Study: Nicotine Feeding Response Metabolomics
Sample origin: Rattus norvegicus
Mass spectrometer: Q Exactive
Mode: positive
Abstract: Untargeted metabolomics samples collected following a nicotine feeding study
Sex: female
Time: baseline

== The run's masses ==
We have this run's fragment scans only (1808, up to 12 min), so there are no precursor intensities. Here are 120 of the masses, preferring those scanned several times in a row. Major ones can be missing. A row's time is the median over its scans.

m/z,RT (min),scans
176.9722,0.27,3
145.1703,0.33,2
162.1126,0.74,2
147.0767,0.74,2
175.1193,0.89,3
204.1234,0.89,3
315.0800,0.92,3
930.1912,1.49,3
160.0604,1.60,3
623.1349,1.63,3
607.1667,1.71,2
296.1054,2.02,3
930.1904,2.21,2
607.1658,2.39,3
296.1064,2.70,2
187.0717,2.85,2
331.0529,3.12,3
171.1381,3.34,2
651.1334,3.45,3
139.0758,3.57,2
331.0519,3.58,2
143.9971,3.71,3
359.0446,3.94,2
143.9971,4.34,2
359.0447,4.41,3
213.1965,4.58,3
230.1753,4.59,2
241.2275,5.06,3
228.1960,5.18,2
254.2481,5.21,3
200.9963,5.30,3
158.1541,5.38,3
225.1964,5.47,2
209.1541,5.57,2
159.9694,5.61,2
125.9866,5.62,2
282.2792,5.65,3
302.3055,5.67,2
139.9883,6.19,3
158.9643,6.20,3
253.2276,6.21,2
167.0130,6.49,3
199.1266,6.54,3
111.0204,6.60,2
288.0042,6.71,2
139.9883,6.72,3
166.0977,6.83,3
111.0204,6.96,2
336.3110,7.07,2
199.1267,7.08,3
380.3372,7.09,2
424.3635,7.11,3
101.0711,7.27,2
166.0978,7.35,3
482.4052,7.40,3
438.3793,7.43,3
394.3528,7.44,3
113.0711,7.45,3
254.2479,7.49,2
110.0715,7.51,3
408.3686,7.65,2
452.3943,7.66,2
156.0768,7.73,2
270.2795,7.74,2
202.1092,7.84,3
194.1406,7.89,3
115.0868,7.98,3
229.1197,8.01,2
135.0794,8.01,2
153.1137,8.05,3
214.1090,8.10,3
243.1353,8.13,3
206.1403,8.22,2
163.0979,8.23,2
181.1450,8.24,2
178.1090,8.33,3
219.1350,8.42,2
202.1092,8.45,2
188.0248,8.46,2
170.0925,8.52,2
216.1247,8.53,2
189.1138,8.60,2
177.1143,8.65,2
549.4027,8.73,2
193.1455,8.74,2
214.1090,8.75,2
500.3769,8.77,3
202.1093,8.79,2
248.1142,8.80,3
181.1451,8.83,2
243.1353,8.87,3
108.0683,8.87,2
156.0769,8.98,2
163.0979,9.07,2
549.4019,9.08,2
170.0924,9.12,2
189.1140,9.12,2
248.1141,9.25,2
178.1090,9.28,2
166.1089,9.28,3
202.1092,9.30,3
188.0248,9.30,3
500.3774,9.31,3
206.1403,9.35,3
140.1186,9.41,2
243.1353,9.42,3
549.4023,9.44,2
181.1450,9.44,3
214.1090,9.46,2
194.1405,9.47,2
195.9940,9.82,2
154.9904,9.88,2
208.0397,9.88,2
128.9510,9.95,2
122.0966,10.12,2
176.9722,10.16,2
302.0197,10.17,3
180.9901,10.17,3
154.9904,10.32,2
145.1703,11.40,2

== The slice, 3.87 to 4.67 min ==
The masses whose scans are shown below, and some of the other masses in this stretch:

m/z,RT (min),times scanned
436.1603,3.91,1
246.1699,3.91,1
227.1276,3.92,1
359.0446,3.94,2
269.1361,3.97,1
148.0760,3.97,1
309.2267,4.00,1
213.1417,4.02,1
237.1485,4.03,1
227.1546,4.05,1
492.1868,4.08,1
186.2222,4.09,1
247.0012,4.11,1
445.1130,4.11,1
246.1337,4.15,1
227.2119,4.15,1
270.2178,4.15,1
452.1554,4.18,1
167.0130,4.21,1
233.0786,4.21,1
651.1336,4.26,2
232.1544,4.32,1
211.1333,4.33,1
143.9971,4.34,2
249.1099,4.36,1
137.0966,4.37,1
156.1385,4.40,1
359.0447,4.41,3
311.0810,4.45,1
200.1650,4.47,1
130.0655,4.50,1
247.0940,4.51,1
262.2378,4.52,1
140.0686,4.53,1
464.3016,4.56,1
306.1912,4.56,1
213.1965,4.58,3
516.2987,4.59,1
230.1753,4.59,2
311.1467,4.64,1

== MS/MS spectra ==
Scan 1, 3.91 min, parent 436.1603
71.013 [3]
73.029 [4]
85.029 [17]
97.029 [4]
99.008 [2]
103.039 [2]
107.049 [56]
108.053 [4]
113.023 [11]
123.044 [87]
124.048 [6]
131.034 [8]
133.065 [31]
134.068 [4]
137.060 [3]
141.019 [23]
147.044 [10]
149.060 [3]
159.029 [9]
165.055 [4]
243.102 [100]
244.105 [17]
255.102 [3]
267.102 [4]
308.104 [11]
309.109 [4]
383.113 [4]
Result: C21H26NO9+; most likely C21H22O9 as [M+NH4]+. No structure assigned.
Structure candidates for C21H22O9 [M+NH4]+, most likely first:
- Equol 7-O-glucuronide, O=C(O)C1OC(Oc2ccc3c(c2)OCC(c2ccc(O)cc2)C3)C(O)C(O)C1O (0.27)
- Equol 4'-O-glucuronide, O=C(O)C1OC(Oc2ccc(C3COc4cc(O)ccc4C3)cc2)C(O)C(O)C1O (0.09)
- something else (0.64)
Assigned peaks:
- m/z 73.029 C3H5O2+
- m/z 85.029 C4H5O2+
- m/z 107.049 C7H7O+
- m/z 113.023 C5H5O3+
- m/z 123.044 C7H7O2+
- m/z 131.034 C5H7O4+
- m/z 133.065 C9H9O+
- m/z 141.019 C6H5O4+
- m/z 147.044 C9H7O2+
- m/z 159.029 C6H7O5+
- m/z 243.102 C15H15O3+
- m/z 267.102 C17H15O3+
- m/z 308.104 C19H16O4+•

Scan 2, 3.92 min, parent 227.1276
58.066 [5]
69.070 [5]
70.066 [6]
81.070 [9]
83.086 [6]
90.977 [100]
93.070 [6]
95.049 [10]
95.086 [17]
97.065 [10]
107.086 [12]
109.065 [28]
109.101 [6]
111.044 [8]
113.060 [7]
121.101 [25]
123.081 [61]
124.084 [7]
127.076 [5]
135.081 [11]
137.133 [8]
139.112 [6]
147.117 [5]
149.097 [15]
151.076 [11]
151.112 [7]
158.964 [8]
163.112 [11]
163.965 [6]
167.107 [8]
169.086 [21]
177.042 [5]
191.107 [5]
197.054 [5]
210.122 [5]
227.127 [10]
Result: C12H19O4+; most likely C12H18O4 as [M+H]+. No structure assigned.
Assigned peaks:
- m/z 69.070 C5H9+
- m/z 81.070 C6H9+
- m/z 83.086 C6H11+
- m/z 93.070 C7H9+
- m/z 95.049 C6H7O+
- m/z 95.086 C7H11+
- m/z 97.065 C6H9O+
- m/z 107.086 C8H11+
- m/z 109.065 C7H9O+
- m/z 109.101 C8H13+
- m/z 111.044 C6H7O2+
- m/z 113.060 C6H9O2+
- m/z 121.101 C9H13+
- m/z 123.081 C8H11O+
- m/z 127.076 C7H11O2+
- m/z 135.081 C9H11O+ (loss of C3H8O3)
- m/z 137.133 C10H17+ (loss of C2H2O4)
- m/z 139.112 C9H15O+ (loss of C3H4O3)
- m/z 147.117 C11H15+ (loss of CH4O4)
- m/z 149.097 C10H13O+ (loss of C2H6O3)
- m/z 151.076 C9H11O2+ (loss of C3H8O2)
- m/z 151.112 C10H15O+ (loss of C2H4O3)
- m/z 163.112 C11H15O+ (loss of CH2O2 + H2O)
- m/z 167.107 C10H15O2+ (loss of C2H4O2)
- m/z 169.086 C9H13O3+ (loss of C3H6O)
- m/z 191.107 C12H15O2+ (loss of 2 H2O)
- m/z 227.127 precursor

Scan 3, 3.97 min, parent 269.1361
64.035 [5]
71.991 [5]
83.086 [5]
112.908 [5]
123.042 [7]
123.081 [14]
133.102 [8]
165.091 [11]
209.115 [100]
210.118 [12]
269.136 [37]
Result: Best ion formula, uncertain: C12H22NaO5+.
Assigned peaks:
- m/z 83.086 C6H11+
- m/z 123.042 C5H8NaO2+
- m/z 123.081 C8H11O+
- m/z 133.102 C10H13+
- m/z 165.091 C10H13O2+
- m/z 209.115 C10H18NaO3+ (loss of C2H4O2)
- m/z 269.136 precursor

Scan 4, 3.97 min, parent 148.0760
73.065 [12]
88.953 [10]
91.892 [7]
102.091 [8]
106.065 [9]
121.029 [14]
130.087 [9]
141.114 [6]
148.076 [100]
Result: C9H10NO+; most likely C9H9NO as [M+H]+. No structure assigned.

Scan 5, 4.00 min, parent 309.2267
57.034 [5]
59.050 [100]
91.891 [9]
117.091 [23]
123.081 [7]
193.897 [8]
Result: C15H33O6+; most likely C15H32O6 as [M+H]+. No structure assigned. Likely class: Organooxygen compounds.
Structure candidates for C15H32O6 [M+H]+, most likely first:
- PPG (5), CC(O)COC(C)COC(C)COC(C)COC(C)CO (0.28)
- CC(O)COCC(C)OC(C)COCC(C)OC(C)CO (0.08)
- CC(O)COC(C)COCC(C)OCC(C)OCC(C)O (0.04)
- OCCCOCCCOCCCOCCCOCCCO (0.03)
- something else (0.57)
Assigned peaks:
- m/z 57.034 C3H5O+
- m/z 59.050 C3H7O+
- m/z 117.091 C6H13O2+
- m/z 123.081 C8H11O+

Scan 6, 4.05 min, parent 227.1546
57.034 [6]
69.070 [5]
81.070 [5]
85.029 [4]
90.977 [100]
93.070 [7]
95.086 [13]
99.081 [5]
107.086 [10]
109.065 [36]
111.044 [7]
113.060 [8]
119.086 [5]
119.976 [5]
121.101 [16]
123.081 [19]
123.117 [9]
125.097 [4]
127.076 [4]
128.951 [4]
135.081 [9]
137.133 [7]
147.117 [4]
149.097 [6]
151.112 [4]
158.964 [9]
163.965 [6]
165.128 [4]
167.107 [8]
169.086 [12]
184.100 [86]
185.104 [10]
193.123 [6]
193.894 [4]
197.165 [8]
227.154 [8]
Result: The ion is C15H19N2+. Much of the strong signal is not assigned to this ion.

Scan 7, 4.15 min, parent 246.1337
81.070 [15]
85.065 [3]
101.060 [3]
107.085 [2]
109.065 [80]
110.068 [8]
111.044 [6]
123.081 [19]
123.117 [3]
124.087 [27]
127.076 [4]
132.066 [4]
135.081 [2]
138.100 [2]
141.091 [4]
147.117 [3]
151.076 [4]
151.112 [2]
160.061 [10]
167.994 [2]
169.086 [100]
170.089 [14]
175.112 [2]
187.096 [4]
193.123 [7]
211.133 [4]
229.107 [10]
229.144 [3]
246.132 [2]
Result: C11H20NO5+; most likely C11H16O5 as [M+NH4]+. No structure assigned.
Assigned peaks:
- m/z 81.070 C6H9+
- m/z 109.065 C7H9O+
- m/z 111.044 C6H7O2+
- m/z 123.081 C8H11O+
- m/z 127.076 C7H11O2+
- m/z 141.091 C8H13O2+
- m/z 160.061 C6H10NO4+ (loss of C5H10O)
- m/z 169.086 C9H13O3+ (loss of C2H7NO2)
- m/z 187.096 C9H15O4+ (loss of C2H5NO)
- m/z 229.107 C11H17O5+ (loss of NH3)
- m/z 246.132 precursor

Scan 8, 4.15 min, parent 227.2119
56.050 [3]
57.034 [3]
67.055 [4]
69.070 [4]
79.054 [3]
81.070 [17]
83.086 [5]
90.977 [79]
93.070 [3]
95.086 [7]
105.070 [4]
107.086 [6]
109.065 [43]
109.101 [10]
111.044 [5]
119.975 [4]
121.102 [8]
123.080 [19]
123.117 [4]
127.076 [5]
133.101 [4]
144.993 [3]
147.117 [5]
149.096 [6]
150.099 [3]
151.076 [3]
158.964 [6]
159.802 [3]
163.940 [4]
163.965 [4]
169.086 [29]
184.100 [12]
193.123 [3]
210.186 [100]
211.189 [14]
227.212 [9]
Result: Best ion formula, uncertain: C13H27N2O+.
Assigned peaks:
- m/z 69.070 C5H9+
- m/z 81.070 C6H9+
- m/z 83.086 C6H11+
- m/z 95.086 C7H11+
- m/z 107.086 C8H11+
- m/z 109.065 C7H9O+
- m/z 109.101 C8H13+
- m/z 121.102 C9H13+
- m/z 123.080 C8H11O+
- m/z 123.117 C9H15+
- m/z 210.186 C13H24NO+ (loss of NH3)
- m/z 227.212 precursor

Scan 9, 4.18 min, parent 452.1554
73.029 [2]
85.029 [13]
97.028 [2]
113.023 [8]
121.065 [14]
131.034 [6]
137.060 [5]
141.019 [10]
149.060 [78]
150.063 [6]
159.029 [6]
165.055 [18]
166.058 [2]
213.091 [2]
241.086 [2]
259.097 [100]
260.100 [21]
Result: C21H26NO10+; most likely C21H22O10 as [M+NH4]+. No structure assigned.
Structure candidates for C21H22O10 [M+NH4]+, most likely first:
- CC(C(=O)c1ccc(OC2OC(C(=O)O)C(O)C(O)C2O)cc1O)c1ccc(O)cc1 (0.16)
- O=C(CCc1ccccc1O)c1cc(O)ccc1OC1OC(C(=O)O)C(O)C(O)C1O (0.05)
- O=C(CCc1ccccc1O)c1cc(OC2OC(C(=O)O)C(O)C(O)C2O)ccc1O (0.04)
- something else (0.75)
Assigned peaks:
- m/z 85.029 C4H5O2+
- m/z 113.023 C5H5O3+
- m/z 121.065 C8H9O+
- m/z 131.034 C5H7O4+
- m/z 137.060 C8H9O2+
- m/z 141.019 C6H5O4+
- m/z 149.060 C9H9O2+
- m/z 159.029 C6H7O5+
- m/z 165.055 C9H9O3+
- m/z 259.097 C15H15O4+

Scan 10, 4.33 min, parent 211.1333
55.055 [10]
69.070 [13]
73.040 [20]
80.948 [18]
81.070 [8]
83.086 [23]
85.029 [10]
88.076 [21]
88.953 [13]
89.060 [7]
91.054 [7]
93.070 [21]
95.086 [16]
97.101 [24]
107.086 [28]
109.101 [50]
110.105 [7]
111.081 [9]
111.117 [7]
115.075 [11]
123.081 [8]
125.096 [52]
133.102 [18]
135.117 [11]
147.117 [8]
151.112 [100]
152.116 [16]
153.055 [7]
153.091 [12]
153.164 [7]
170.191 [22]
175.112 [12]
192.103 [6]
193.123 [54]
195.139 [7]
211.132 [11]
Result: The ion is C12H19O3+.
Assigned peaks:
- m/z 55.055 C4H7+
- m/z 69.070 C5H9+
- m/z 81.070 C6H9+
- m/z 83.086 C6H11+
- m/z 85.029 C4H5O2+
- m/z 91.054 C7H7+
- m/z 93.070 C7H9+
- m/z 95.086 C7H11+
- m/z 97.101 C7H13+
- m/z 107.086 C8H11+
- m/z 109.101 C8H13+
- m/z 111.081 C7H11O+
- m/z 111.117 C8H15+
- m/z 115.075 C6H11O2+ (loss of C6H8O)
- m/z 123.081 C8H11O+ (loss of C4H8O2)
- m/z 125.096 C8H13O+ (loss of C4H6O2)
- m/z 133.102 C10H13+ (loss of C2H6O3)
- m/z 135.117 C10H15+ (loss of C2H4O3)
- m/z 147.117 C11H15+ (loss of CH2O2 + H2O)
- m/z 151.112 C10H15O+ (loss of C2H4O2)
- m/z 153.055 C8H9O3+ (loss of C4H10)
- m/z 153.091 C9H13O2+ (loss of C3H6O)
- m/z 175.112 C12H15O+ (loss of 2 H2O)
- m/z 193.123 C12H17O2+ (loss of H2O)
- m/z 211.132 precursor

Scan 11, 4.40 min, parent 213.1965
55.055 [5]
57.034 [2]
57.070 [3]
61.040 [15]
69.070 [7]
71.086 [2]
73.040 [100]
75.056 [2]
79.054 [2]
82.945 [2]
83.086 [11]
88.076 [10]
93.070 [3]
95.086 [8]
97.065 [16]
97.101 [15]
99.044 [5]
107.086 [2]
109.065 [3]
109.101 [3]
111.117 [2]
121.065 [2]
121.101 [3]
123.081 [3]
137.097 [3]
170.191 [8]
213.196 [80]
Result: Best ion formula, uncertain: C12H25N2O+.
Structure candidates for C12H24N2O [M+H]+, most likely first:
- CCCCCCCCC=CCNC(N)=O (in silico) (0.17)
- something else (0.83)
Assigned peaks:
- m/z 55.055 C4H7+
- m/z 69.070 C5H9+
- m/z 73.040 C2H5N2O+
- m/z 83.086 C6H11+
- m/z 88.076 C4H10NO+
- m/z 95.086 C7H11+
- m/z 97.065 C6H9O+
- m/z 97.101 C7H13+
- m/z 170.191 C11H24N+ (loss of HNCO)
- m/z 213.196 precursor

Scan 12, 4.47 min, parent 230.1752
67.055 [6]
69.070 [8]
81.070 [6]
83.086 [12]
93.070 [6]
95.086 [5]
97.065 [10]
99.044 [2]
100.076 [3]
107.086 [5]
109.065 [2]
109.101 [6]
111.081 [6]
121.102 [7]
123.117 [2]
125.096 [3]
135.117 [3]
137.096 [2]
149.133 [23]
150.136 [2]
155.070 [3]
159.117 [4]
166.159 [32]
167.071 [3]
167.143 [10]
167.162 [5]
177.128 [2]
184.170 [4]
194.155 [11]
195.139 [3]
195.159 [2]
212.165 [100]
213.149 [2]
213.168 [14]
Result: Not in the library, but it fragments like Dodecanedioic acid (O=C(O)CCCCCCCCCCC(=O)O) offset by -0.9840 = +HN -O. That gives C12H23NO3 ([M+H]+). The link is tentative.
Assigned peaks:
- m/z 67.055 C5H7+
- m/z 69.070 C5H9+
- m/z 81.070 C6H9+
- m/z 83.086 C6H11+
- m/z 93.070 C7H9+
- m/z 95.086 C7H11+
- m/z 97.065 C6H9O+
- m/z 100.076 C5H10NO+
- m/z 107.086 C8H11+
- m/z 109.101 C8H13+
- m/z 111.081 C7H11O+
- m/z 121.102 C9H13+
- m/z 123.117 C9H15+
- m/z 125.096 C8H13O+
- m/z 135.117 C10H15+
- m/z 149.133 C11H17+
- m/z 159.117 C12H15+
- m/z 166.159 C11H20N+ (loss of CH2O2 + H2O)
- m/z 167.143 C11H19O+ (loss of CH5NO2)
- m/z 177.128 C12H17O+ (loss of 2 H2O + NH3)
- m/z 184.170 C11H22NO+ (loss of CH2O2)
- m/z 194.155 C12H20NO+ (loss of 2 H2O)
- m/z 195.139 C12H19O2+ (loss of H2O + NH3)
- m/z 212.165 C12H22NO2+ (loss of H2O)
- m/z 213.149 C12H21O3+ (loss of NH3)

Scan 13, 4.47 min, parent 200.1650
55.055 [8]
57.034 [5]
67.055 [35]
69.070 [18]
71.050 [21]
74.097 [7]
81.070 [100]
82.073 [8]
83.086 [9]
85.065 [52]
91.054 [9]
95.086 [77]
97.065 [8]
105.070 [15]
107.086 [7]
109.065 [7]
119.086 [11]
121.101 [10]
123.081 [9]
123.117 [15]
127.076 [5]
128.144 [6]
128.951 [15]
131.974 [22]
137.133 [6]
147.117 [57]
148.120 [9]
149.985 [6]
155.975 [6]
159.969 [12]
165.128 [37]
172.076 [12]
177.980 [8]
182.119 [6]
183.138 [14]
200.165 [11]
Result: The ion is C11H22NO2+.
Assigned peaks:
- m/z 55.055 C4H7+
- m/z 57.034 C3H5O+
- m/z 67.055 C5H7+
- m/z 69.070 C5H9+
- m/z 71.050 C4H7O+
- m/z 81.070 C6H9+
- m/z 83.086 C6H11+
- m/z 85.065 C5H9O+
- m/z 91.054 C7H7+
- m/z 95.086 C7H11+
- m/z 97.065 C6H9O+
- m/z 105.070 C8H9+
- m/z 107.086 C8H11+
- m/z 109.065 C7H9O+
- m/z 119.086 C9H11+
- m/z 121.101 C9H13+
- m/z 123.081 C8H11O+
- m/z 123.117 C9H15+ (loss of C2H7NO2)
- m/z 127.076 C7H11O2+ (loss of C4H11N)
- m/z 137.133 C10H17+ (loss of CH5NO2)
- m/z 147.117 C11H15+ (loss of 2 H2O + NH3)
- m/z 165.128 C11H17O+ (loss of H2O + NH3)
- m/z 183.138 C11H19O2+ (loss of NH3)
- m/z 200.165 precursor

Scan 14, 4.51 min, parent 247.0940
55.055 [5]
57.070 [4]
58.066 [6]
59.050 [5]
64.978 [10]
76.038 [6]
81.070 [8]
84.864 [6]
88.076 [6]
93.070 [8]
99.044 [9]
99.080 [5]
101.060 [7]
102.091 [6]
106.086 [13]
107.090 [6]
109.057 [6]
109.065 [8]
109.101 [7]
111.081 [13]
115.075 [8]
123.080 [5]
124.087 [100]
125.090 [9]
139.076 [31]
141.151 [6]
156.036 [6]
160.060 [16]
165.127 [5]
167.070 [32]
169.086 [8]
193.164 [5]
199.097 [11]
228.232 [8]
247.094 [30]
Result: Best ion formula, uncertain: C12H16NaO4+. Another ion of the same compound would help confirm this.

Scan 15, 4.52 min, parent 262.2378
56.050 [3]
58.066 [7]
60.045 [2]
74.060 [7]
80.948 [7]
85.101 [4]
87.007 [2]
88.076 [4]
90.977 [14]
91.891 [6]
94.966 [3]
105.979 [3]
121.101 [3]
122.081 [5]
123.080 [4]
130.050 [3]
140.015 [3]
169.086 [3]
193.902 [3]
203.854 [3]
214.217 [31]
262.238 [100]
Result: The ion is C14H32NO3+. Likely class: Organonitrogen compounds.
Structure candidates for C14H32NO3 [M]+, most likely first:
- CCCCCCCCCC[N+](O)(CCO)CCO (in silico) (0.15)
- something else (0.85)
Assigned peaks:
- m/z 56.050 C3H6N+
- m/z 58.066 C3H8N+
- m/z 60.045 C2H6NO+
- m/z 74.060 C3H8NO+
- m/z 85.101 C6H13+
- m/z 88.076 C4H10NO+
- m/z 121.101 C9H13+
- m/z 122.081 C4H12NO3+
- m/z 123.080 C8H11O+
- m/z 214.217 C13H28NO+ (loss of CH4O2)
- m/z 262.238 precursor

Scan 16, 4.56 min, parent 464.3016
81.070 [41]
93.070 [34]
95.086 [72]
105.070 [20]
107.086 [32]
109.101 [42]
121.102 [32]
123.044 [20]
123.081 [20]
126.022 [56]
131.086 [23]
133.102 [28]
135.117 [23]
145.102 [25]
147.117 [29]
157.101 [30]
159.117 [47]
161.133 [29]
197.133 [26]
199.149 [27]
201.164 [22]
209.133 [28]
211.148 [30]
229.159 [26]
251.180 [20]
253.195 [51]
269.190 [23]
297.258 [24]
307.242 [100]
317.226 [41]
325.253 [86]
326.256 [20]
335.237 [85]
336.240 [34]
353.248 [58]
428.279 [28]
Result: C26H42NO6+; most likely C26H41NO6 as [M+H]+. No structure assigned. Likely class: Steroids and steroid derivatives.
Structure candidates for C26H41NO6 [M+H]+, most likely first:
- CC(=CCC(=O)NCC(=O)O)C1CCC2C3C(O)C(O)C4CC(O)CCC4(C)C3CCC12C (in silico) (0.11)
- something else (0.89)
Assigned peaks:
- m/z 81.070 C6H9+
- m/z 93.070 C7H9+
- m/z 95.086 C7H11+
- m/z 105.070 C8H9+
- m/z 107.086 C8H11+
- m/z 109.101 C8H13+
- m/z 121.102 C9H13+
- m/z 123.044 C7H7O2+
- m/z 123.081 C8H11O+
- m/z 131.086 C10H11+
- m/z 133.102 C10H13+
- m/z 135.117 C10H15+
- m/z 145.102 C11H13+
- m/z 147.117 C11H15+
- m/z 157.101 C12H13+
- m/z 159.117 C12H15+
- m/z 161.133 C12H17+
- m/z 197.133 C15H17+
- m/z 199.149 C15H19+
- m/z 201.164 C15H21+
- m/z 209.133 C16H17+
- m/z 211.148 C16H19+
- m/z 229.159 C16H21O+
- m/z 251.180 C19H23+
- m/z 253.195 C19H25+
- m/z 269.190 C19H25O+
- m/z 297.258 C22H33+
- m/z 307.242 C23H31+
- m/z 317.226 C24H29+
- m/z 325.253 C23H33O+
- m/z 335.237 C24H31O+
- m/z 353.248 C24H33O2+
- m/z 428.279 C26H38NO4+ (loss of 2 H2O)

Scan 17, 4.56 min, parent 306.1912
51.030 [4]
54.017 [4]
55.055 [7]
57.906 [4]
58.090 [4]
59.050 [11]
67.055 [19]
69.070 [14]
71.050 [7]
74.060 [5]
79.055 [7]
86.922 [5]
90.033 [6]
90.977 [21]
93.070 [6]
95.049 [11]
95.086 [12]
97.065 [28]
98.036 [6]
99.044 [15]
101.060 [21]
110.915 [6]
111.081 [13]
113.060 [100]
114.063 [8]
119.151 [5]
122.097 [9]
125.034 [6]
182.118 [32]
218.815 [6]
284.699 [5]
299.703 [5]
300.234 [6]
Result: C14H28NO6+; most likely C14H24O6 as [M+NH4]+. No structure assigned.
Assigned peaks:
- m/z 55.055 C4H7+
- m/z 59.050 C3H7O+
- m/z 67.055 C5H7+
- m/z 69.070 C5H9+
- m/z 71.050 C4H7O+
- m/z 79.055 C6H7+
- m/z 93.070 C7H9+
- m/z 95.049 C6H7O+
- m/z 95.086 C7H11+
- m/z 97.065 C6H9O+
- m/z 99.044 C5H7O2+
- m/z 101.060 C5H9O2+
- m/z 111.081 C7H11O+
- m/z 113.060 C6H9O2+

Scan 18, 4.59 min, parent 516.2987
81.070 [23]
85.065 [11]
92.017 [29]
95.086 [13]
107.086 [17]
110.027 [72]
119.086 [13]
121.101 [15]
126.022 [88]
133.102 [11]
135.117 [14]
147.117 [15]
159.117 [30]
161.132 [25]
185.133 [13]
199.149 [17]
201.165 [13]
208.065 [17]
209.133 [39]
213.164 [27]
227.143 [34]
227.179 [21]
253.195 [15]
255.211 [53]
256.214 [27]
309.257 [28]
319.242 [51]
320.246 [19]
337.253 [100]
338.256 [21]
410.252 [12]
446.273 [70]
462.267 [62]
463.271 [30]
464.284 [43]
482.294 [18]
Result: Level 3: C26H45NO7S | [M+H]+ | Taurocholic acid or isomer | CC(CCC(=O)NCCS(=O)(=O)O)C1CCC2C3C(O)CC4CC(O)CCC4(C)C3CC(O)C12C. Belongs to Lipids and lipid-like molecules / Steroids and steroid derivatives.
Assigned peaks:
- m/z 81.070 C6H9+
- m/z 85.065 C5H9O+
- m/z 95.086 C7H11+
- m/z 107.086 C8H11+
- m/z 119.086 C9H11+
- m/z 121.101 C9H13+
- m/z 126.022 C2H8NO3S+
- m/z 133.102 C10H13+
- m/z 135.117 C10H15+
- m/z 147.117 C11H15+
- m/z 159.117 C12H15+
- m/z 161.132 C12H17+
- m/z 185.133 C14H17+
- m/z 199.149 C15H19+
- m/z 201.165 C15H21+
- m/z 208.065 C7H14NO4S+
- m/z 209.133 C16H17+
- m/z 213.164 C16H21+
- m/z 227.143 C16H19O+
- m/z 227.179 C17H23+
- m/z 319.242 C24H31+
- m/z 337.253 C24H33O+
- m/z 462.267 C26H40NO4S+ (loss of 3 H2O)

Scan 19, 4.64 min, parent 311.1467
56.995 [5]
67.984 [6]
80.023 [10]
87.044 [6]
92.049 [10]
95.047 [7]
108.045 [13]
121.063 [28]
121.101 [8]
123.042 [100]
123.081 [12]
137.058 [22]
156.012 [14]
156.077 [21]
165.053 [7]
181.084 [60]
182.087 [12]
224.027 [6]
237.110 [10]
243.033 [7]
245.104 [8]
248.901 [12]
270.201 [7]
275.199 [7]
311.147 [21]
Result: Appears at about the same time as scan 17, and the two masses fit one molecule, C14H24O6, as [M+NH4]+ there and [M+Na]+ here. So this ion is probably C14H24NaO6+.
Assigned peaks:
- m/z 56.995 H2NaO2+
- m/z 87.044 C4H7O2+
- m/z 95.047 C4H8NaO+
- m/z 121.063 C6H10NaO+
- m/z 121.101 C9H13+
- m/z 123.042 C5H8NaO2+
- m/z 123.081 C8H11O+
- m/z 137.058 C6H10NaO2+
- m/z 165.053 C7H10NaO3+
- m/z 181.084 C8H14NaO3+
- m/z 237.110 C11H18NaO4+ (loss of C3H6O2)
- m/z 311.147 precursor

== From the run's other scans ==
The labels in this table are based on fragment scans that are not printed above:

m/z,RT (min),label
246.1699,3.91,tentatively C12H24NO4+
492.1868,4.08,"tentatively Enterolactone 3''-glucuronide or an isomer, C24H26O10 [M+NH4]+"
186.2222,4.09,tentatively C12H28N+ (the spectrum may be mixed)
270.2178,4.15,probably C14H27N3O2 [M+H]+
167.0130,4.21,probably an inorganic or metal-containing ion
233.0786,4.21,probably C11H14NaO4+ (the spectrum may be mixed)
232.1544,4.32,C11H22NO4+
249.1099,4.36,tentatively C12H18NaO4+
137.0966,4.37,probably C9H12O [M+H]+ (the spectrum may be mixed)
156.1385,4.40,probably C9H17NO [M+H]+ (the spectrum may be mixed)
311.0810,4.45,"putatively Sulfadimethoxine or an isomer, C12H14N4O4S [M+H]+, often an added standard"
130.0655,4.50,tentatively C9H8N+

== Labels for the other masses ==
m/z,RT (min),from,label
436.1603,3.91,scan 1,probably C21H22O9 [M+NH4]+
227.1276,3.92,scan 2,probably C12H18O4 [M+H]+
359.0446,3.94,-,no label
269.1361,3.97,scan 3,tentatively C12H22NaO5+
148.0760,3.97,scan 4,probably C9H9NO [M+H]+
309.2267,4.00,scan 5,probably C15H32O6 [M+H]+
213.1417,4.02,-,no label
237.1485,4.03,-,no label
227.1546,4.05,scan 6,probably C15H19N2+ (the spectrum may be mixed)
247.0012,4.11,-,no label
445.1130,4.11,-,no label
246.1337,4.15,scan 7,probably C11H16O5 [M+NH4]+
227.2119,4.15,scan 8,tentatively C13H27N2O+
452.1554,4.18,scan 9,probably C21H22O10 [M+NH4]+
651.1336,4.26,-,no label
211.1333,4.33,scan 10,C12H19O3+
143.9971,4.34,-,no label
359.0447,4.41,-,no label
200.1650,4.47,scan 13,C11H22NO2+
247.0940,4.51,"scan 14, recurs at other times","tentatively C12H16NaO4+ (perhaps background, or a peak's tail)"
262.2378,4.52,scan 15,C14H32NO3+
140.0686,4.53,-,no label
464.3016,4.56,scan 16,probably C26H41NO6 [M+H]+
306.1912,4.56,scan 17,probably C14H24O6 [M+NH4]+
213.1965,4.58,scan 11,tentatively C12H25N2O+
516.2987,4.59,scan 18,"tentatively Taurocholic acid or an isomer, C26H45NO7S [M+H]+"
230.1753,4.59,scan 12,probably C12H23NO3 [M+H]+
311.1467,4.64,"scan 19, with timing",probably [M+Na]+ of the molecule that gives 306.1912 (C14H24O6)

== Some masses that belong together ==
- At 4.56 min, 2 masses probably come from one molecule, C14H24O6: 306.1912 [M+NH4]+ and 311.1467 [M+Na]+.